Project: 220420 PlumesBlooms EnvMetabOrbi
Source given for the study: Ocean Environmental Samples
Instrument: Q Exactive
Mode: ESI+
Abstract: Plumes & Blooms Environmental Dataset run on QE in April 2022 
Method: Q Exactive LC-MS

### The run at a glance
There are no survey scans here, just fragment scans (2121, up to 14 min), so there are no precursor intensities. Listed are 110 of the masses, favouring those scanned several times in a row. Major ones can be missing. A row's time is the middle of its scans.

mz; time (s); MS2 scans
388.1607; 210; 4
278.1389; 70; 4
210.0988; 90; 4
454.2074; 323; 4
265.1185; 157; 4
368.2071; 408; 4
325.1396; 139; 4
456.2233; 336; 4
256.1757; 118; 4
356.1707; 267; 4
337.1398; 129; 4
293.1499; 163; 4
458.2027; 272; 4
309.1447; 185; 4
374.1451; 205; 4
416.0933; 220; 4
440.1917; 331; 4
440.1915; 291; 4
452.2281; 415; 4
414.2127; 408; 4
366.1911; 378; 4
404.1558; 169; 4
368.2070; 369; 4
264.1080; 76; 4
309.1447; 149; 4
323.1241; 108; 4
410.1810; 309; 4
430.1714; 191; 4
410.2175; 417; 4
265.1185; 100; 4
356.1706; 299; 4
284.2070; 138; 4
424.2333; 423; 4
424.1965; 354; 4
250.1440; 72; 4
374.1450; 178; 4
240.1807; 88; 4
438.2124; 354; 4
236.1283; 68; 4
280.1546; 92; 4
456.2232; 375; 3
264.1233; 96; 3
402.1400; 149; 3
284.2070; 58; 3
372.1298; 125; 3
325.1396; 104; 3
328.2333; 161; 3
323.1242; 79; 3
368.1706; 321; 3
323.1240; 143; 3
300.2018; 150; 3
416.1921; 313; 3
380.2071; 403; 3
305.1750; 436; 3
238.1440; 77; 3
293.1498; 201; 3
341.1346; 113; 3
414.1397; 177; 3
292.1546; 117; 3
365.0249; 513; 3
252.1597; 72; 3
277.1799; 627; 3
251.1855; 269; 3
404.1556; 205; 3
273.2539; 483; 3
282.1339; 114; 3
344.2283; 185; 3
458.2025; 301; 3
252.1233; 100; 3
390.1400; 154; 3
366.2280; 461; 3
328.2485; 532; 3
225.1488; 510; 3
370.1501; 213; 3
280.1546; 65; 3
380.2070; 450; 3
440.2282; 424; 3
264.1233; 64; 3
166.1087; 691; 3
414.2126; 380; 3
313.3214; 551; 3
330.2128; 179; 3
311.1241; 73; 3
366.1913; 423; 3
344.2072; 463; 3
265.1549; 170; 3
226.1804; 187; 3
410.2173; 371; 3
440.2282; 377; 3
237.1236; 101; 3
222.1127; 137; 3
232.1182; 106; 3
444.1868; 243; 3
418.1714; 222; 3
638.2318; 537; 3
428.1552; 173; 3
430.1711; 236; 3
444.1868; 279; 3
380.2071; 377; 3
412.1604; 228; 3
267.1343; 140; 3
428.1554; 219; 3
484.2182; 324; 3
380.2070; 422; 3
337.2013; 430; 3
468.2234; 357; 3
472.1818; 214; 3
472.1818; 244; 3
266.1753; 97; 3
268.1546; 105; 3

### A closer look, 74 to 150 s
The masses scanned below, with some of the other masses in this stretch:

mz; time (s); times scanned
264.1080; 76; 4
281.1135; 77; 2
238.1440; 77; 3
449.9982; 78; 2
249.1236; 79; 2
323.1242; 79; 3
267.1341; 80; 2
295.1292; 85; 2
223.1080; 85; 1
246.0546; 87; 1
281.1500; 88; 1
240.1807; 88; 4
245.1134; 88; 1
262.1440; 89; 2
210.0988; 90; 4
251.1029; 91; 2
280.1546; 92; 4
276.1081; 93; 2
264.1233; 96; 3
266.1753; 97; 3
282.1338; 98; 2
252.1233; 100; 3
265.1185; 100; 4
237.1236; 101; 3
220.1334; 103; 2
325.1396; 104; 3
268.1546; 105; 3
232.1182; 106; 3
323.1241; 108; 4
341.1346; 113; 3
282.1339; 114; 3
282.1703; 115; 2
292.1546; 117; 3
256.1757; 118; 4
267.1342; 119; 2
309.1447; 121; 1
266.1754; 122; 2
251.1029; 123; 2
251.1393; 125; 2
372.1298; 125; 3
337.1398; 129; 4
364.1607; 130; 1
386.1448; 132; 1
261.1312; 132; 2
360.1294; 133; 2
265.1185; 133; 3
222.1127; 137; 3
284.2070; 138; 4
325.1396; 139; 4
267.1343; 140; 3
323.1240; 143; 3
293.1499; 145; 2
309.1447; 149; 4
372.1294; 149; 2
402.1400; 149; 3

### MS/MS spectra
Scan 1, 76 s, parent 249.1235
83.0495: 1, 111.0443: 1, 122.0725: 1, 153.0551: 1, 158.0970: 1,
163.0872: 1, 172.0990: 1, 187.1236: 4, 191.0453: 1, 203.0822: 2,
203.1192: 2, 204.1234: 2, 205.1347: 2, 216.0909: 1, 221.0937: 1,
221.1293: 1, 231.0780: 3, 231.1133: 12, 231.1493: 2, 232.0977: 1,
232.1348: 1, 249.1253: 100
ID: Losses from the precursor: H2O to 231.1133, CO2 to 205.1347, CH2O2 to 203.1192, C2H6O to 203.0822. Formula candidates: C13H17N2O3+ 0.96. The first would be C13H16N2O3 as [M+H]+. Assuming C13H17N2O3+: fragments: 232.0977 C13H14NO3+, 231.1133 C13H15N2O2+, 221.1293 C12H17N2O2+, 205.1347 C12H17N2O+, 203.1192 C12H15N2O+, 203.0822 C11H11N2O2+, 191.0453 C9H7N2O3+, 187.1236 C12H15N2+, 163.0872 C9H11N2O+, 158.0970 C11H12N+, 153.0551 C8H9O3+, 111.0443 C6H7O2+, 83.0495 C5H7O+.

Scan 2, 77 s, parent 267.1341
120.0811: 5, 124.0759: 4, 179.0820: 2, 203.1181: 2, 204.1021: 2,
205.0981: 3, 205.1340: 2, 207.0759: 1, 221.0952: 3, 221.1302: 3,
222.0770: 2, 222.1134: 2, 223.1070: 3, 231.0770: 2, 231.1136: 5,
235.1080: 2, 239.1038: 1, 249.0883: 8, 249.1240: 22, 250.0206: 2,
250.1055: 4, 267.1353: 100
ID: The ion is C13H19N2O4+.
Assigned peaks: 120.0811 C8H10N+; 124.0759 C7H10NO+; 179.0820 C9H11N2O2+ (loss of C4H8O2); 203.1181 C12H15N2O+ (loss of CH2O2 + H2O); 204.1021 C12H14NO2+ (loss of CH5NO2); 205.0981 C11H13N2O2+ (loss of C2H6O2); 205.1340 C12H17N2O+ (loss of CH2O3); 207.0759 C10H11N2O3+ (loss of C3H8O); 222.0770 C11H12NO4+ (loss of C2H7N); 222.1134 C12H16NO3+ (loss of CH3NO); 231.1136 C13H15N2O2+ (loss of 2 H2O); 235.1080 C12H15N2O3+ (loss of CH4O); 239.1038 C11H15N2O4+ (loss of C2H4); 249.1240 C13H17N2O3+ (loss of H2O); 267.1353 C13H19N2O4+ (precursor)

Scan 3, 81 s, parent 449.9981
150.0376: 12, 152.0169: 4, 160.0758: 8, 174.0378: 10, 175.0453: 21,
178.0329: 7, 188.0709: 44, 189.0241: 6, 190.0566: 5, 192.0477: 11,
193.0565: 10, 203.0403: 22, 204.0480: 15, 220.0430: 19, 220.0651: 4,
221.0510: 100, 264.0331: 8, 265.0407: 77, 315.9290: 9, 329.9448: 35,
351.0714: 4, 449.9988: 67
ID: Formula candidates: C18H13ClN3O5S2+ 0.45.

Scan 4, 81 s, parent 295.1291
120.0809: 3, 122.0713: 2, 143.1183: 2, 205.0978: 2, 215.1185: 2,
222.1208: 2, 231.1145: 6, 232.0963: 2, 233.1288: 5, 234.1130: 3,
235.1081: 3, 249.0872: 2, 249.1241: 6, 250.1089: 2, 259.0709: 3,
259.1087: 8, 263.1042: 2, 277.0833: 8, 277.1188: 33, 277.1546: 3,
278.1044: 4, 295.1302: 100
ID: The ion is C14H19N2O5+.
Assigned peaks: 120.0809 C8H10N+; 143.1183 C7H15N2O+; 205.0978 C11H13N2O2+ (loss of C3H6O3); 215.1185 C13H15N2O+ (loss of CH4O4); 232.0963 C13H14NO3+ (loss of CH5NO2); 233.1288 C13H17N2O2+ (loss of CH2O3); 234.1130 C13H16NO3+ (loss of CH3NO2); 235.1081 C12H15N2O3+ (loss of C2H4O2); 249.0872 C12H13N2O4+ (loss of C2H6O); 249.1241 C13H17N2O3+ (loss of CH2O2); 259.1087 C14H15N2O3+ (loss of 2 H2O); 277.1188 C14H17N2O4+ (loss of H2O); 295.1302 C14H19N2O5+ (precursor)

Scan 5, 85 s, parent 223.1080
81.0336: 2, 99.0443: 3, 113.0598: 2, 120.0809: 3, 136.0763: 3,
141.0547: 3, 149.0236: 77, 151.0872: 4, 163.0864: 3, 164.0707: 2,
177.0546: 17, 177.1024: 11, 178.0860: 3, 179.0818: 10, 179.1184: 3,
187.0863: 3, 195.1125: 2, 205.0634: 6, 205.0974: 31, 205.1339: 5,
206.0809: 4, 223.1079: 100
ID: The ion is C11H15N2O3+.
Assigned peaks: 99.0443 C5H7O2+; 136.0763 C8H10NO+ (loss of C3H5NO2); 141.0547 C7H9O3+ (loss of C4H6N2); 149.0236 C8H5O3+ (loss of C3H10N2); 151.0872 C8H11N2O+ (loss of C3H4O2); 163.0864 C9H11N2O+ (loss of C2H4O2); 177.0546 C10H9O3+ (loss of CH6N2); 177.1024 C10H13N2O+ (loss of CH2O2); 178.0860 C10H12NO2+ (loss of CH3NO); 179.0818 C9H11N2O2+ (loss of C2H4O); 205.0974 C11H13N2O2+ (loss of H2O); 206.0809 C11H12NO3+ (loss of NH3); 223.1079 C11H15N2O3+ (precursor)

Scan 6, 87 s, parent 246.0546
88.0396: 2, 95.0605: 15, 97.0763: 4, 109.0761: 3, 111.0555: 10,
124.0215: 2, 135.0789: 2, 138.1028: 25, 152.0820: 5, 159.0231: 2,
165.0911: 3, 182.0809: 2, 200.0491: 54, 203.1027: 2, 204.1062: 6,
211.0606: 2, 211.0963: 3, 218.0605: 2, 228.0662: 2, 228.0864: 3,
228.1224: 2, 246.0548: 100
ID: Ion formula probably C8H12N3O4S+. A better scan would help confirm this.
Assigned peaks: 95.0605 C5H7N2+; 97.0763 C5H9N2+; 109.0761 C6H9N2+; 111.0555 C5H7N2O+; 138.1028 C7H12N3+; 152.0820 C7H10N3O+ (loss of CH2O3S); 159.0231 C5H7N2O2S+ (loss of C3H5NO2); 200.0491 C7H10N3O2S+ (loss of CH2O2); 218.0605 C7H12N3O3S+ (loss of CO); 246.0548 C8H12N3O4S+ (precursor)

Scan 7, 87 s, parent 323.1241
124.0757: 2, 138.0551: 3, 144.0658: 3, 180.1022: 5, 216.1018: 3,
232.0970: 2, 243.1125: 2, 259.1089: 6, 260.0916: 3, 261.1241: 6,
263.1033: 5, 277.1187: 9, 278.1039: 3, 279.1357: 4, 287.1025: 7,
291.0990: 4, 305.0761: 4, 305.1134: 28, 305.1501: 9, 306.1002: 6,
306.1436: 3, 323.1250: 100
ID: The ion is C15H19N2O6+.
Assigned peaks: 124.0757 C7H10NO+; 138.0551 C7H8NO2+; 144.0658 C6H10NO3+; 180.1022 C10H14NO2+; 216.1018 C13H14NO2+; 232.0970 C13H14NO3+ (loss of C2H5NO3); 243.1125 C14H15N2O2+ (loss of CH4O4); 259.1089 C14H15N2O3+ (loss of CH2O2 + H2O); 260.0916 C14H14NO4+ (loss of CH5NO2); 261.1241 C14H17N2O3+ (loss of CH2O3); 263.1033 C13H15N2O4+ (loss of C2H4O2); 277.1187 C14H17N2O4+ (loss of CH2O2); 287.1025 C15H15N2O4+ (loss of 2 H2O); 305.1134 C15H17N2O5+ (loss of H2O); 323.1250 C15H19N2O6+ (precursor)

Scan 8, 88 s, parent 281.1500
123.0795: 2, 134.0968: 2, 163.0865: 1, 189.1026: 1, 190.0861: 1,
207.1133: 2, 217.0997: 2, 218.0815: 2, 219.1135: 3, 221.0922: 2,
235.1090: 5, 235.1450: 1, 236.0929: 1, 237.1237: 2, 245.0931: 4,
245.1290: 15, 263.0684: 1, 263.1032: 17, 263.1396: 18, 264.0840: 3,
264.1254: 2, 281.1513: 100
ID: The ion is C14H21N2O4+.
Assigned peaks: 134.0968 C9H12N+; 163.0865 C9H11N2O+; 189.1026 C11H13N2O+ (loss of C3H8O3); 190.0861 C11H12NO2+ (loss of C3H9NO2); 207.1133 C11H15N2O2+ (loss of C3H6O2); 218.0815 C12H12NO3+; 219.1135 C12H15N2O2+ (loss of C2H6O2); 221.0922 C11H13N2O3+ (loss of C3H8O); 235.1090 C12H15N2O3+ (loss of C2H6O); 235.1450 C13H19N2O2+ (loss of CH2O2); 236.0929 C12H14NO4+ (loss of C2H7N); 237.1237 C12H17N2O3+ (loss of C2H4O); 245.1290 C14H17N2O2+ (loss of 2 H2O); 263.1396 C14H19N2O3+ (loss of H2O); 281.1513 C14H21N2O4+ (precursor)

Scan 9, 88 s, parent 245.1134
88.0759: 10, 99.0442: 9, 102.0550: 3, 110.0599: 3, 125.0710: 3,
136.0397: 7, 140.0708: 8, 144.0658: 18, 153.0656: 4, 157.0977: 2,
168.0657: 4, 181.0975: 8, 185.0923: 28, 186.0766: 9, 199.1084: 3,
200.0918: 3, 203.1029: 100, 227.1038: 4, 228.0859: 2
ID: The ion is C10H17N2O5+. Likely class: Carboxylic acids and derivatives.
Assigned peaks: 88.0759 C4H10NO+; 99.0442 C5H7O2+; 136.0397 C7H6NO2+; 140.0708 C7H10NO2+; 144.0658 C6H10NO3+; 153.0656 C7H9N2O2+ (loss of C3H8O3); 181.0975 C9H13N2O2+ (loss of CH2O2 + H2O); 185.0923 C8H13N2O3+ (loss of C2H4O2); 186.0766 C8H12NO4+ (loss of C2H5NO); 203.1029 C8H15N2O4+ (loss of C2H2O); 227.1038 C10H15N2O4+ (loss of H2O)

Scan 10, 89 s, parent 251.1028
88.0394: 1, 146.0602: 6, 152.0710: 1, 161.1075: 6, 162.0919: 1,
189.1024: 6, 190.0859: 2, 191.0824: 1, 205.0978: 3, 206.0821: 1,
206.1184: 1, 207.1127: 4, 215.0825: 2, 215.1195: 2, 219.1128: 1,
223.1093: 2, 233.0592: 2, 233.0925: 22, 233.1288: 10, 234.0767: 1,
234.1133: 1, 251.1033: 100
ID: The ion is C12H15N2O4+.
Assigned peaks: 88.0394 C3H6NO2+; 146.0602 C9H8NO+; 152.0710 C8H10NO2+ (loss of C4H5NO2); 161.1075 C10H13N2+ (loss of C2H2O4); 162.0919 C10H12NO+ (loss of C2H3NO3); 189.1024 C11H13N2O+ (loss of CH2O3); 190.0859 C11H12NO2+ (loss of CH3NO2); 191.0824 C10H11N2O2+ (loss of C2H4O2); 205.0978 C11H13N2O2+ (loss of CH2O2); 206.0821 C11H12NO3+ (loss of CH3NO); 207.1127 C11H15N2O2+ (loss of CO2); 215.0825 C12H11N2O2+ (loss of 2 H2O); 233.0925 C12H13N2O3+ (loss of H2O); 234.0767 C12H12NO4+ (loss of NH3); 251.1033 C12H15N2O4+ (precursor)

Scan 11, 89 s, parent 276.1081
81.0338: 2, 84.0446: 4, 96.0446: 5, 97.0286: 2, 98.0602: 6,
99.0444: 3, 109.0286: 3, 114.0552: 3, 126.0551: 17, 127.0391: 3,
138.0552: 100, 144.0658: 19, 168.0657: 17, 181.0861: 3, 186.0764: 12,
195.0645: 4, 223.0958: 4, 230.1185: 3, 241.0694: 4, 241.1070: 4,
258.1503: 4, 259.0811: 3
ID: The ion is C11H18NO7+. Likely class: Organooxygen compounds.
Assigned peaks: 96.0446 C5H6NO+; 98.0602 C5H8NO+; 126.0551 C6H8NO2+; 138.0552 C7H8NO2+; 144.0658 C6H10NO3+; 168.0657 C8H10NO3+; 186.0764 C8H12NO4+ (loss of C3H6O3)

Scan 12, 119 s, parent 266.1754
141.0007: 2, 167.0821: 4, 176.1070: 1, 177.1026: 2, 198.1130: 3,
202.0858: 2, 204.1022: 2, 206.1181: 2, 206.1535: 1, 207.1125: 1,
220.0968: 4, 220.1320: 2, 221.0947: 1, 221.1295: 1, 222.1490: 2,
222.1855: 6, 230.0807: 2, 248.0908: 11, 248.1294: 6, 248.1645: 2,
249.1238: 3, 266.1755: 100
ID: Ion formula probably C15H24NO3+. A better scan would help confirm this.

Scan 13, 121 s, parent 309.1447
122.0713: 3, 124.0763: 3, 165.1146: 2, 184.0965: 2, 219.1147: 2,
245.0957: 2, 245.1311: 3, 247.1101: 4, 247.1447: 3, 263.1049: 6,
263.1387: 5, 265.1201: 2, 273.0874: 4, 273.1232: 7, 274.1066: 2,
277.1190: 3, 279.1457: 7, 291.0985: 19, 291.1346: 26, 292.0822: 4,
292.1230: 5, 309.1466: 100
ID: The ion is C15H21N2O5+.

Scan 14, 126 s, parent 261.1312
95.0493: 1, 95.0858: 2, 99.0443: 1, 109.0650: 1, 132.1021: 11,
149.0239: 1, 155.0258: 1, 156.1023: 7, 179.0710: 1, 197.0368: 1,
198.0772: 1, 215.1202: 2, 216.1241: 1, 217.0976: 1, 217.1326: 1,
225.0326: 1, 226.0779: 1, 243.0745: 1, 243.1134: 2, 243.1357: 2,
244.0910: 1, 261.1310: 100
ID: The ion is C10H22NaO6+. Another ion of the same compound would help confirm this.

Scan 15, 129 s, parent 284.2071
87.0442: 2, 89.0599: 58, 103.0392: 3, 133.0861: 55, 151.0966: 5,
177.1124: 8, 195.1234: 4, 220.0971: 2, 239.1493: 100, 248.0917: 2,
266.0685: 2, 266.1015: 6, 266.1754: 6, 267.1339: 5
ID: Tentatively 3,6,9,12,15-Pentaoxaheptadecan-1-ol, CCOCCOCCOCCOCCOCCO (C12H26O6, [M+NH4]+). Likely class: Organooxygen compounds.
Assigned peaks: 89.0599 C4H9O2+; 133.0861 C6H13O3+; 151.0966 C6H15O4+; 195.1234 C8H19O5+ (loss of C4H11NO); 239.1493 C10H23O6+ (loss of C2H7N)
Possible structures for C12H26O6 [M+NH4]+ (probability): 3,6,9,12,15-Pentaoxaheptadecan-1-ol, CCOCCOCCOCCOCCOCCO (53%); not listed (47%)

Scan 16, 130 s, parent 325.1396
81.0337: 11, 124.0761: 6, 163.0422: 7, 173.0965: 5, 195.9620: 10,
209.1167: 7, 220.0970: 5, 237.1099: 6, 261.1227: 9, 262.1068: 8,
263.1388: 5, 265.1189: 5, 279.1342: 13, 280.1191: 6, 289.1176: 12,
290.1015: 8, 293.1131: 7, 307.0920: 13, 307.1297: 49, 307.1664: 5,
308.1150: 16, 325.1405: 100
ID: Ion C15H21N2O6+, likely [M+H]+ of C15H20N2O6; structure open.
Assigned peaks: 81.0337 C5H5O+; 124.0761 C7H10NO+; 173.0965 C12H13O+; 209.1167 C12H17O3+; 220.0970 C12H14NO3+; 262.1068 C14H16NO4+ (loss of CH5NO2); 263.1388 C14H19N2O3+ (loss of CH2O3); 265.1189 C13H17N2O4+ (loss of C2H4O2); 279.1342 C14H19N2O4+ (loss of CH2O2); 280.1191 C14H18NO5+ (loss of CH3NO); 293.1131 C14H17N2O5+ (loss of CH4O); 307.1297 C15H19N2O5+ (loss of H2O); 325.1405 C15H21N2O6+ (precursor)

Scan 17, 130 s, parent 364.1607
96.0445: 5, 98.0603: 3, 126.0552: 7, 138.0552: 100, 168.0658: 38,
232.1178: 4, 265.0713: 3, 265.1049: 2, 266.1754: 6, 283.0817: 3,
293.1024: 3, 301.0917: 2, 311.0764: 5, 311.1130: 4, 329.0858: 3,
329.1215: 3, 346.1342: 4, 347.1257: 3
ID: Ion C15H26NO9+, likely [M+H]+ of C15H25NO9; structure open.
Assigned peaks: 96.0445 C5H6NO+; 126.0552 C6H8NO2+; 138.0552 C7H8NO2+; 168.0658 C8H10NO3+; 232.1178 C10H18NO5+; 311.1130 C15H19O7+ (loss of 2 H2O + NH3)

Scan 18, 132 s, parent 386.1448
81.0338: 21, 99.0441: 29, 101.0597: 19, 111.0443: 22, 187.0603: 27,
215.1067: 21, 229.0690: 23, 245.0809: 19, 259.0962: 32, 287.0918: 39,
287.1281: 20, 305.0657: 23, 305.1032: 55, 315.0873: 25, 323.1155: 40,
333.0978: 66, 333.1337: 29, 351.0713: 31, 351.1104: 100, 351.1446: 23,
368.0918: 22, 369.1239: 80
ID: Ion C17H24NO9+, likely [M+NH4]+ of C17H20O9; structure open.
Assigned peaks: 81.0338 C5H5O+; 99.0441 C5H7O2+; 101.0597 C5H9O2+; 111.0443 C6H7O2+; 187.0603 C8H11O5+; 215.1067 C14H15O2+; 245.0809 C14H13O4+; 259.0962 C15H15O4+; 287.0918 C16H15O5+; 305.0657 C15H13O7+; 305.1032 C16H17O6+; 315.0873 C17H15O6+; 333.0978 C17H17O7+ (loss of 2 H2O + NH3)

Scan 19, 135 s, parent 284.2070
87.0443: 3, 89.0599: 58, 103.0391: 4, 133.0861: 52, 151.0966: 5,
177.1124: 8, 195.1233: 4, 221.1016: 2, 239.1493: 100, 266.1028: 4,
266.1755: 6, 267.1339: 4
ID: Tentatively 3,6,9,12,15-Pentaoxaheptadecan-1-ol, CCOCCOCCOCCOCCOCCO (C12H26O6, [M+NH4]+). Likely class: Organooxygen compounds.
Assigned peaks: 89.0599 C4H9O2+; 133.0861 C6H13O3+; 151.0966 C6H15O4+; 239.1493 C10H23O6+ (loss of C2H7N)
Possible structures for C12H26O6 [M+NH4]+ (probability): 3,6,9,12,15-Pentaoxaheptadecan-1-ol, CCOCCOCCOCCOCCOCCO (53%); not listed (47%)

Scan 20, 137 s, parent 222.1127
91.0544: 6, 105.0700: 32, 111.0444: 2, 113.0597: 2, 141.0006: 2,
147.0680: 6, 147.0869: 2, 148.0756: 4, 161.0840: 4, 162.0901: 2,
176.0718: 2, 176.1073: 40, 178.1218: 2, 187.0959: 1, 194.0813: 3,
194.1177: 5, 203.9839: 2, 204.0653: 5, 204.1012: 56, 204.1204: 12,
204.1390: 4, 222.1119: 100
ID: Ion C12H16NO3+, likely [M+H]+ of C12H15NO3; structure open.
Assigned peaks: 91.0544 C7H7+; 105.0700 C8H9+; 147.0680 C9H9NO+•; 148.0756 C9H10NO+ (loss of C3H6O2); 176.0718 C10H10NO2+ (loss of C2H6O); 176.1073 C11H14NO+ (loss of CH2O2); 194.0813 C10H12NO3+ (loss of C2H4); 194.1177 C11H16NO2+ (loss of CO); 204.1012 C12H14NO2+ (loss of H2O); 222.1119 C12H16NO3+ (precursor)

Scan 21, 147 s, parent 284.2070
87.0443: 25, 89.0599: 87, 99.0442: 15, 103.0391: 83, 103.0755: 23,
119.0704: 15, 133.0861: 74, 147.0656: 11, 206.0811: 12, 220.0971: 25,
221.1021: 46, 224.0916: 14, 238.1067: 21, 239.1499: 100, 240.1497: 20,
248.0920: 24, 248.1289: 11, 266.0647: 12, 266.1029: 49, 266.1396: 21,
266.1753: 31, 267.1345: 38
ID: Ion C12H30NO6+, likely [M+NH4]+ of C12H26O6; structure open.
Assigned peaks: 87.0443 C4H7O2+; 89.0599 C4H9O2+; 99.0442 C5H7O2+; 103.0391 C4H7O3+; 103.0755 C5H11O2+; 119.0704 C5H11O3+; 133.0861 C6H13O3+; 147.0656 C6H11O4+; 239.1499 C10H23O6+ (loss of C2H7N)

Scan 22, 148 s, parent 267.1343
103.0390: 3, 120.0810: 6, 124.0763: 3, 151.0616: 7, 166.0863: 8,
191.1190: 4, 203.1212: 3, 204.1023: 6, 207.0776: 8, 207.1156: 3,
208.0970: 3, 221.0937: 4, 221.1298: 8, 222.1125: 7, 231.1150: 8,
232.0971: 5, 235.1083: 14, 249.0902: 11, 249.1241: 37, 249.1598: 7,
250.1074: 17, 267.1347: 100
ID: Ion C13H19N2O4+, likely [M+H]+ of C13H18N2O4; structure open.
Assigned peaks: 103.0390 C4H7O3+; 120.0810 C8H10N+; 124.0763 C7H10NO+; 166.0863 C9H12NO2+; 191.1190 C11H15N2O+ (loss of C2H4O3); 204.1023 C12H14NO2+ (loss of CH5NO2); 207.0776 C10H11N2O3+ (loss of C3H8O); 208.0970 C11H14NO3+ (loss of C2H5NO); 222.1125 C12H16NO3+ (loss of CH3NO); 232.0971 C13H14NO3+ (loss of H2O + NH3); 235.1083 C12H15N2O3+ (loss of CH4O); 249.1241 C13H17N2O3+ (loss of H2O); 250.1074 C13H16NO4+ (loss of NH3); 267.1347 C13H19N2O4+ (precursor)

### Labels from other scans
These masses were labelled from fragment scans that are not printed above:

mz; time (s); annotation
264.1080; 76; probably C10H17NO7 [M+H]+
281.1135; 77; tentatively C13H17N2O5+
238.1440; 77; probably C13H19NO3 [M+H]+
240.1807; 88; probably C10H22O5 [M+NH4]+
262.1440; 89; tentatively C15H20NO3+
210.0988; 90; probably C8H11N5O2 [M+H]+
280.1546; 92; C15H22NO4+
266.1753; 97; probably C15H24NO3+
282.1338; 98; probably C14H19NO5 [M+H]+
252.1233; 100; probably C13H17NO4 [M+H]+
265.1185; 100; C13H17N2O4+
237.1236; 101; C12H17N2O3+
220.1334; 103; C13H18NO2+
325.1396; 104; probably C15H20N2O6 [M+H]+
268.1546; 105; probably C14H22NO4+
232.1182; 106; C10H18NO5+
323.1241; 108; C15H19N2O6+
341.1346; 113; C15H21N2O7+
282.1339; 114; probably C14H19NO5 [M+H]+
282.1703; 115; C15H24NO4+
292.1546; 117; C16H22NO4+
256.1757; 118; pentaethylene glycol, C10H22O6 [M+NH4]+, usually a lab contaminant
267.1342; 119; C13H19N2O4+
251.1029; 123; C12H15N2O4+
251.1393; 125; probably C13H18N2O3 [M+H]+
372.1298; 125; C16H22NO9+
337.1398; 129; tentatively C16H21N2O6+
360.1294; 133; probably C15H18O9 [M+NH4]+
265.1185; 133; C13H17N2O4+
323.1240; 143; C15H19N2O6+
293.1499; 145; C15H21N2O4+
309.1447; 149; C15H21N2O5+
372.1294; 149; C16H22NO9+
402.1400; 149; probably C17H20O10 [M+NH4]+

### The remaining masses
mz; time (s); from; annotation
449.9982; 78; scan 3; unassigned
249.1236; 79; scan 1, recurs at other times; unassigned (perhaps background, or a peak's tail)
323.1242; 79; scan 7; C15H19N2O6+
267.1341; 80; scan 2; C13H19N2O4+
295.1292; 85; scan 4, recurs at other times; C14H19N2O5+ (perhaps background, or a peak's tail)
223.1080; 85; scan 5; C11H15N2O3+
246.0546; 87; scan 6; tentatively C8H12N3O4S+
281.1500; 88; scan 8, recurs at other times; C14H21N2O4+ (perhaps background, or a peak's tail)
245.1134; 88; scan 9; C10H17N2O5+
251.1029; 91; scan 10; C12H15N2O4+
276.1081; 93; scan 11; C11H18NO7+
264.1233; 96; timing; probably [M+H-H2O]+ of the molecule that gives 282.1338 (C14H19NO5)
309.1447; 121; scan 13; probably C15H21N2O5+
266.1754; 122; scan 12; tentatively C15H24NO3+
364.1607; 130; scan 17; probably C15H25NO9 [M+H]+
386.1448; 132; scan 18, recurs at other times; probably C17H20O9 [M+NH4]+ (perhaps background, or a peak's tail)
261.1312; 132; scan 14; probably C10H22NaO6+
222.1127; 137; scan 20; probably C12H15NO3 [M+H]+
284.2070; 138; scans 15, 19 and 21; tentatively 3,6,9,12,15-Pentaoxaheptadecan-1-ol, C12H26O6 [M+NH4]+, usually a lab contaminant
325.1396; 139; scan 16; probably C15H20N2O6 [M+H]+
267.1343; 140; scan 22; probably C13H18N2O4 [M+H]+

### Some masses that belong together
- At 98 s, 2 masses probably come from one molecule, C14H19NO5: 282.1338 [M+H]+ and 264.1233 [M+H-H2O]+.